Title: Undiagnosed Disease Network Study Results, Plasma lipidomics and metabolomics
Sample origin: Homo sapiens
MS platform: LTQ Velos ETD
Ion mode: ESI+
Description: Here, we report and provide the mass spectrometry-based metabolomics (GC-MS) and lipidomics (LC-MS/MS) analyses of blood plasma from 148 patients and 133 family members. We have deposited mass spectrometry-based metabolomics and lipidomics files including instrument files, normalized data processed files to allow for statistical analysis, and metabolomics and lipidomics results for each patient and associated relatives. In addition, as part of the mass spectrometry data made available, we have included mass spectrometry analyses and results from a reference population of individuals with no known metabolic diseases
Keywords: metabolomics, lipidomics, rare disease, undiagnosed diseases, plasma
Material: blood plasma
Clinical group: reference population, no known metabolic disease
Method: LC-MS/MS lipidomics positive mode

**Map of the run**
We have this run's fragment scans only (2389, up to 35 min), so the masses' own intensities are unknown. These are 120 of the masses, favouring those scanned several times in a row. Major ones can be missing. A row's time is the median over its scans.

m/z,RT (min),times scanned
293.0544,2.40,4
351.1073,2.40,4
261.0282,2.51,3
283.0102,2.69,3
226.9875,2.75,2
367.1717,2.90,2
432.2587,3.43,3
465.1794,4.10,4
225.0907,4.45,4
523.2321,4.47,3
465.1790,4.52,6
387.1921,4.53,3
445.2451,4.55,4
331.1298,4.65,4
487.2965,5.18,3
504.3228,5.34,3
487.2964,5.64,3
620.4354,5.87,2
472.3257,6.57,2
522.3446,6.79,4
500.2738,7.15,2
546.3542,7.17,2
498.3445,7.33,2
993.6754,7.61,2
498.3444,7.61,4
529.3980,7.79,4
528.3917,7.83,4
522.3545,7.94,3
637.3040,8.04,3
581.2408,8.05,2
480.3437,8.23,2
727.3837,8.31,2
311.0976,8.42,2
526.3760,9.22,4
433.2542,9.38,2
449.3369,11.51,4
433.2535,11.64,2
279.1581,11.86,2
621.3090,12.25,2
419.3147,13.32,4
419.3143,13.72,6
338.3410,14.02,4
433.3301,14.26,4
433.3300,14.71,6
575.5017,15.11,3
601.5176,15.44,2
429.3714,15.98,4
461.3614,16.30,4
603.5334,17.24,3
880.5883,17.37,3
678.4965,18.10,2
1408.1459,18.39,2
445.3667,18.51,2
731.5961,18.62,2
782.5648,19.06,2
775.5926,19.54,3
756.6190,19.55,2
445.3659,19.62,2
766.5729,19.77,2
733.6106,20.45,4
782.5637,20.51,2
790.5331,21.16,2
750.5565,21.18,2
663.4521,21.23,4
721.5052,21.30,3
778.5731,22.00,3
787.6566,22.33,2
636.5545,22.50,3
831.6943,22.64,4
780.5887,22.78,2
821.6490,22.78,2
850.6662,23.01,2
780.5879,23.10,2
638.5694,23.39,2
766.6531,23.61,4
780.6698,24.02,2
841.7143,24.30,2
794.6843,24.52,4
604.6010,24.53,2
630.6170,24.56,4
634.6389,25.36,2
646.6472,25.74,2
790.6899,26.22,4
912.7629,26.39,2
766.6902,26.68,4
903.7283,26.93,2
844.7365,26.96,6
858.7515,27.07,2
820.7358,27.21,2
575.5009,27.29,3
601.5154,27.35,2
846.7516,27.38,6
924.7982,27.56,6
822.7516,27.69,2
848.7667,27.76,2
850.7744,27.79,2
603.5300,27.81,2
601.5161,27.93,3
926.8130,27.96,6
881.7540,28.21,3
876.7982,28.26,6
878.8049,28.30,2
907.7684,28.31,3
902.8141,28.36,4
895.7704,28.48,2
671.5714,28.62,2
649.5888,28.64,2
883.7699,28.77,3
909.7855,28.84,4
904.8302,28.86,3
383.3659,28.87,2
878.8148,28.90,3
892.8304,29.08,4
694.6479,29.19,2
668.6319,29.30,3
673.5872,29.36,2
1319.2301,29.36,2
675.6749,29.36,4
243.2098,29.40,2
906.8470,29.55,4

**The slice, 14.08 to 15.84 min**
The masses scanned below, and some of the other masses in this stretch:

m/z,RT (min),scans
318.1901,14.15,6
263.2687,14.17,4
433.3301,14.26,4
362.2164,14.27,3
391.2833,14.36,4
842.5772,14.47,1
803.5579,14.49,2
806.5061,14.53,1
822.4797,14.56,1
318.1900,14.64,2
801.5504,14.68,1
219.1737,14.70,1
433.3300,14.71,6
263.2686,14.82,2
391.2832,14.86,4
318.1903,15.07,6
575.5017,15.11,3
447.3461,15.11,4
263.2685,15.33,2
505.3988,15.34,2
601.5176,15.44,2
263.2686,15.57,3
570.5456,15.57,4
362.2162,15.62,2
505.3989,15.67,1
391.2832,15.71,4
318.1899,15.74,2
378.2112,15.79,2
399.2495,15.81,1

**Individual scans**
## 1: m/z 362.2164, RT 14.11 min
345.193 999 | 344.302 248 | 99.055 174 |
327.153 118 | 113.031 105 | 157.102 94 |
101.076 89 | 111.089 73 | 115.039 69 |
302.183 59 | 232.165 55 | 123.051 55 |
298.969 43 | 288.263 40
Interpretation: Ion formula C17H32NO7+; adduct and structure open. This scan alone may not settle the call.

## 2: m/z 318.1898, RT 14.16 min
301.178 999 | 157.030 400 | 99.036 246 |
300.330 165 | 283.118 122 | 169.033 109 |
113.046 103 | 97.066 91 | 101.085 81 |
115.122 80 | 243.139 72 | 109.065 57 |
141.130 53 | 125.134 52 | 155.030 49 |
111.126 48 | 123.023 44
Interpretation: Ion formula C15H28NO6+; adduct and structure open. This scan alone may not settle the call. Some main peaks are unassigned, so the spectrum may be mixed.

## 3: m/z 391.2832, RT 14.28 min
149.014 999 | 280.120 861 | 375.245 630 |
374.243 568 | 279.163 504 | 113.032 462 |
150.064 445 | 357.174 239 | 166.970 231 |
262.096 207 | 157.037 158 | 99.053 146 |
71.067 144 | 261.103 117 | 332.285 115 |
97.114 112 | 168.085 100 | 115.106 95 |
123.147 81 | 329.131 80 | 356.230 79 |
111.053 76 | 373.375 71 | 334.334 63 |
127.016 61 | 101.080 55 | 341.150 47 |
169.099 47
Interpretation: Ion formula C24H39O4+; adduct and structure open. This scan alone may not settle the call. Some main peaks are unassigned, so the spectrum may be mixed.

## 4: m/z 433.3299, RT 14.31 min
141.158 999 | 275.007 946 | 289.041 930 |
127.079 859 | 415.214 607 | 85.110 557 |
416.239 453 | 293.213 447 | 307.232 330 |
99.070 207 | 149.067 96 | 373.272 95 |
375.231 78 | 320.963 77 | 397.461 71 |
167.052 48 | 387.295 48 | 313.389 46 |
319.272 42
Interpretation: Tentative composition C27H45O4+. Some main peaks are unassigned, so the spectrum may be mixed.

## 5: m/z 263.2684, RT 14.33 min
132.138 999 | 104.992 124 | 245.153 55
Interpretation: Tentative composition C14H35N2O2+. Confidence 0.74.
Peaks: 132.138: C7H18NO+

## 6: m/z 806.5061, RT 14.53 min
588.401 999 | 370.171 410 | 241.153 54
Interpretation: C48H69N3NaO6+; most likely C48H69N3O6 as [M+Na]+. No structure assigned. Confidence 0.75. Likely class: Benzene and substituted derivatives. This scan alone may not settle the call.
Peaks: 370.171: C29H22+•

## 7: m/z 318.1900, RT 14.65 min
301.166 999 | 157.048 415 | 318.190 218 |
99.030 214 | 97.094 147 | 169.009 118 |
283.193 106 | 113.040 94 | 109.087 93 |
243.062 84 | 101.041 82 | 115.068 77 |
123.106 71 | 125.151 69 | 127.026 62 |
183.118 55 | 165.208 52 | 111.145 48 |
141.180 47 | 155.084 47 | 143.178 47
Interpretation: Ion formula C15H28NO6+; adduct and structure open. This scan alone may not settle the call.

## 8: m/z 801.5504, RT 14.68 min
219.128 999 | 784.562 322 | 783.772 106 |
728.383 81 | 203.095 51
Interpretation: Tentative composition C48H73N4O6+. This scan alone may not settle the call. Some main peaks are unassigned, so the spectrum may be mixed.

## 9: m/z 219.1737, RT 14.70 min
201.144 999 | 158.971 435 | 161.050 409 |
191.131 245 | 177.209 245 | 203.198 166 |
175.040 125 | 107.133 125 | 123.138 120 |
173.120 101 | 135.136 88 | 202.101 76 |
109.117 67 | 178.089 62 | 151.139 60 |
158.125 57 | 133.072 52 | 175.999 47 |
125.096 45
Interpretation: Tentative composition C15H23O+. This scan alone may not settle the call.

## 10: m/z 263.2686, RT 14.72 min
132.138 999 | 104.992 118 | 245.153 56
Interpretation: Tentative composition C14H35N2O2+. Confidence 0.74.
Peaks: 132.138: C7H18NO+

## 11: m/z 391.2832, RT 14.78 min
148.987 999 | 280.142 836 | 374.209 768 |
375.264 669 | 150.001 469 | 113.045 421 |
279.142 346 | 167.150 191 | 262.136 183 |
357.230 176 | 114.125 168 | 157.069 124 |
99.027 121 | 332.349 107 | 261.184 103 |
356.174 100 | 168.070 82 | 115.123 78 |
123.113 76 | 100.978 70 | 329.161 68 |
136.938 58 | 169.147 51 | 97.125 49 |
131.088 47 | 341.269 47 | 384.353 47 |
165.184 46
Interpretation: Tentative composition C24H39O4+. This scan alone may not settle the call. Some main peaks are unassigned, so the spectrum may be mixed.

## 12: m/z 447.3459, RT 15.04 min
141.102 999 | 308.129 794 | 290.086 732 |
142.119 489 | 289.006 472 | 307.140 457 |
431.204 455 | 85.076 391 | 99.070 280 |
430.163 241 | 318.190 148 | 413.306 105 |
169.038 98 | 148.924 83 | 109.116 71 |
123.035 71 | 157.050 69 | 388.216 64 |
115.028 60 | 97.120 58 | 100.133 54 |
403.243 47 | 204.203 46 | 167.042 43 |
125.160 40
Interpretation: Tentative composition C28H47O4+. This scan alone may not settle the call. Some main peaks are unassigned, so the spectrum may be mixed.

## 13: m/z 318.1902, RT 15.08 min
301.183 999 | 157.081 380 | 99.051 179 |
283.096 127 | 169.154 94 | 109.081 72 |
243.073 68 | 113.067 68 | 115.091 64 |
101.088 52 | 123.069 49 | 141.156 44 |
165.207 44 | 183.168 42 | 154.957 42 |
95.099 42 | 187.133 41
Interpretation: Ion formula C15H28NO6+; adduct and structure open. This scan alone may not settle the call. Some main peaks are unassigned, so the spectrum may be mixed.

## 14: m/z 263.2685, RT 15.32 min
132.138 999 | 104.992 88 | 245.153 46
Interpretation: Tentative composition C14H35N2O2+. Confidence 0.74.
Peaks: 132.138: C7H18NO+

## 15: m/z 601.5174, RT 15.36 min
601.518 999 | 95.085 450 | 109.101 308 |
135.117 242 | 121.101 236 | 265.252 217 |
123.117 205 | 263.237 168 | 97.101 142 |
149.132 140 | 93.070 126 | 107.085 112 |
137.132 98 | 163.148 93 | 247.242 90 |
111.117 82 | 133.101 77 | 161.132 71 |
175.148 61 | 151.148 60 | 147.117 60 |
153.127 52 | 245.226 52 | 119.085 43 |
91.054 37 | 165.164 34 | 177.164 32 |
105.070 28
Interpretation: C39H69O4+; most likely C39H70O5 as [M+H-H2O]+. No structure assigned. Confidence 0.84.
Peaks: 601.518: C39H69O4+ (precursor); 265.252: C18H33O+; 263.237: C18H31O+; 247.242: C18H31+; 245.226: C18H29+; 177.164: C13H21+; 175.148: C13H19+; 165.164: C12H21+; 163.148: C12H19+; 161.132: C12H17+; 153.127: C10H17O+; 151.148: C11H19+; 149.132: C11H17+; 147.117: C11H15+; 137.132: C10H17+; 135.117: C10H15+; 133.101: C10H13+; 123.117: C9H15+; 121.101: C9H13+; 119.085: C9H11+; 111.117: C8H15+; 109.101: C8H13+; 107.085: C8H11+; 105.070: C8H9+; 97.101: C7H13+; 95.085: C7H11+; 93.070: C7H9+; 91.054: C7H7+

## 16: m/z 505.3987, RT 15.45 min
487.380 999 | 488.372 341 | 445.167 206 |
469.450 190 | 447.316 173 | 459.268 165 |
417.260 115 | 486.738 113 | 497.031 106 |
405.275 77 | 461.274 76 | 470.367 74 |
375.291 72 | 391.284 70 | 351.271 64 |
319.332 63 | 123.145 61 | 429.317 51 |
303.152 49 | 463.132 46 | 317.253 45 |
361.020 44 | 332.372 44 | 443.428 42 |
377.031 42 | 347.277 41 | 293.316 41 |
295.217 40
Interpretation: Tentative composition C30H53N2O4+.

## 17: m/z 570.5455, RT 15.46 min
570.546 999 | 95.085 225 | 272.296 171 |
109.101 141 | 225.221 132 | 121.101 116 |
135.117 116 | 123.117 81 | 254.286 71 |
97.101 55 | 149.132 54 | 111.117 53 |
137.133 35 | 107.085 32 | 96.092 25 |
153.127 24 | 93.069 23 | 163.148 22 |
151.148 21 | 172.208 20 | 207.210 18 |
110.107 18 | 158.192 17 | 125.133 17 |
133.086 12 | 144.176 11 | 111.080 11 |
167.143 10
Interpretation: Fragments with one fitting formula: 163.148 C12H19+, 153.127 C10H17O+, 151.148 C11H19+, 149.132 C11H17+, 137.133 C10H17+, 135.117 C10H15+, 133.086 C6H13O3+, 125.133 C9H17+, 123.117 C9H15+, 121.101 C9H13+, 111.117 C8H15+, 109.101 C8H13+, 107.085 C8H11+, 97.101 C7H13+, 95.085 C7H11+, 93.069 C7H9+.

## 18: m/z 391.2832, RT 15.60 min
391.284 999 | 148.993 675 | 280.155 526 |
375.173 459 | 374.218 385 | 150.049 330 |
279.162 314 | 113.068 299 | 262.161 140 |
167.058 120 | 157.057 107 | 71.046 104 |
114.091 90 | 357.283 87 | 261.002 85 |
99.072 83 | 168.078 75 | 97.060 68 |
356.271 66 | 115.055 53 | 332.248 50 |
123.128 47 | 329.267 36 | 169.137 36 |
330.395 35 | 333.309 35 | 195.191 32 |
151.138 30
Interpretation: Tentative composition C24H39O4+. Some main peaks are unassigned, so the spectrum may be mixed.

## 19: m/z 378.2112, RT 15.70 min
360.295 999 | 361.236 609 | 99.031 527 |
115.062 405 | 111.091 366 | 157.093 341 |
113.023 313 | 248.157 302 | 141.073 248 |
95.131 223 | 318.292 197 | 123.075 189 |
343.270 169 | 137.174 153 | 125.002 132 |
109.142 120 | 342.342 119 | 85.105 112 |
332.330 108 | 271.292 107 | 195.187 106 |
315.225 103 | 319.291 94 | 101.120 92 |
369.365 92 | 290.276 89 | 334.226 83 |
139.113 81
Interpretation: Fragments with one fitting formula: 113.023 C5H5O3+, 111.091 C6H11N2+.

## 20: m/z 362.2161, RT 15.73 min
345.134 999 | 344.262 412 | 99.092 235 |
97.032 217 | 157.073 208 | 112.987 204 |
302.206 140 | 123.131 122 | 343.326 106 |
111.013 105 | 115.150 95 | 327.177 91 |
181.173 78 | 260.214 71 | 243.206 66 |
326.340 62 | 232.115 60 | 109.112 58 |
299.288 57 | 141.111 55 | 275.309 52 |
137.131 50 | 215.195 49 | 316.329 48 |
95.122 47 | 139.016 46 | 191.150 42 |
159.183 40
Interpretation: Ion formula C17H32NO7+; adduct and structure open. This scan alone may not settle the call.

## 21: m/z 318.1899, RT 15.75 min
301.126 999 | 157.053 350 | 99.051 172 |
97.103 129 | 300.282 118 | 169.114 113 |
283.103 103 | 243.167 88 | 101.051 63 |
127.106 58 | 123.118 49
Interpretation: Ion formula C15H28NO6+; adduct and structure open. This scan alone may not settle the call. Some main peaks are unassigned, so the spectrum may be mixed.

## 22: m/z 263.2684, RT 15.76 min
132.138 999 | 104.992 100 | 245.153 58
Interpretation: Tentative composition C14H35N2O2+. Confidence 0.74.
Peaks: 132.138: C7H18NO+

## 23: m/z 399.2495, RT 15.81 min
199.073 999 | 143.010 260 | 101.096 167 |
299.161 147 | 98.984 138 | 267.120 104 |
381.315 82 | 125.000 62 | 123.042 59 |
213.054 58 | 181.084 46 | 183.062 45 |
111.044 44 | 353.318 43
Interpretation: Likely Tri(butoxyethyl)phosphate, CCCCOCCOP(=O)(OCCOCCCC)OCCOCCCC (C18H39O7P, [M+H]+). Confidence 0.89. Likely class: Organic phosphoric acids and derivatives.
Possible structures for C18H39O7P [M+H]+ (probability): Tri(butoxyethyl)phosphate, CCCCOCCOP(=O)(OCCOCCCC)OCCOCCCC 89%; something else 11%
Peaks: 299.161: C12H28O6P+ (*OP(=O)(OCCOCCCC)OCCOCCCC); 199.073: C6H16O5P+; 143.010: C2H8O5P+; 125.000: C2H6O4P+; 111.044: C6H7O2+; 101.096: C6H13O+ (*CCOCCCC); 98.984: H4O4P+

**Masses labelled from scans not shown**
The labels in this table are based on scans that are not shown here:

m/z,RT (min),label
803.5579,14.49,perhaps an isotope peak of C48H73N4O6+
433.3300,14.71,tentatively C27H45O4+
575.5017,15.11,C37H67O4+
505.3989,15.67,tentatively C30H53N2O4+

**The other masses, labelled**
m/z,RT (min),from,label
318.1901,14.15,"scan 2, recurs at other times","probably C15H28NO6+ (the spectrum may be mixed) (perhaps background, or a peak's tail)"
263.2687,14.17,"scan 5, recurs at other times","tentatively C14H35N2O2+ (perhaps background, or a peak's tail)"
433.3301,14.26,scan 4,tentatively C27H45O4+ (the spectrum may be mixed)
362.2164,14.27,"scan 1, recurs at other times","probably C17H32NO7+ (perhaps background, or a peak's tail)"
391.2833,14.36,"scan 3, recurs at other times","probably C24H39O4+ (the spectrum may be mixed) (perhaps background, or a peak's tail)"
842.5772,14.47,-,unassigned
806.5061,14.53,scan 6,probably C48H69N3O6 [M+Na]+
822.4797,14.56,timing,probably [M+K]+ of the molecule that gives 806.5061 (C48H69N3O6)
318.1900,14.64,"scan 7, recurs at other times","probably C15H28NO6+ (perhaps background, or a peak's tail)"
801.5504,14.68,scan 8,tentatively C48H73N4O6+ (the spectrum may be mixed)
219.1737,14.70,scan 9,tentatively C15H23O+
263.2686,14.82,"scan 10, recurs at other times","tentatively C14H35N2O2+ (perhaps background, or a peak's tail)"
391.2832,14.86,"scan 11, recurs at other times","tentatively C24H39O4+ (the spectrum may be mixed) (perhaps background, or a peak's tail)"
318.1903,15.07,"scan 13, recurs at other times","probably C15H28NO6+ (the spectrum may be mixed) (perhaps background, or a peak's tail)"
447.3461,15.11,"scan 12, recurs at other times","tentatively C28H47O4+ (the spectrum may be mixed) (perhaps background, or a peak's tail)"
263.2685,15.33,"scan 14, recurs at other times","tentatively C14H35N2O2+ (perhaps background, or a peak's tail)"
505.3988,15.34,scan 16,tentatively C30H53N2O4+
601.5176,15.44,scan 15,probably C39H70O5 [M+H-H2O]+
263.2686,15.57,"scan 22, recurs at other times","tentatively C14H35N2O2+ (perhaps background, or a peak's tail)"
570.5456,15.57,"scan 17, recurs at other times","unassigned (perhaps background, or a peak's tail)"
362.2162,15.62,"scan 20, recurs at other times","probably C17H32NO7+ (perhaps background, or a peak's tail)"
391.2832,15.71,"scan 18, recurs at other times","tentatively C24H39O4+ (the spectrum may be mixed) (perhaps background, or a peak's tail)"
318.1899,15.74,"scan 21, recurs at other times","probably C15H28NO6+ (the spectrum may be mixed) (perhaps background, or a peak's tail)"
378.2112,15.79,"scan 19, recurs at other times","unassigned (perhaps background, or a peak's tail)"
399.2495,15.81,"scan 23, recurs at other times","likely Tri(butoxyethyl)phosphate, C18H39O7P [M+H]+, usually a lab contaminant (perhaps background, or a peak's tail)"

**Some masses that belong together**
- At 14.53 min, 2 masses probably come from one molecule, C48H69N3O6: 806.5061 [M+Na]+ and 822.4797 [M+K]+.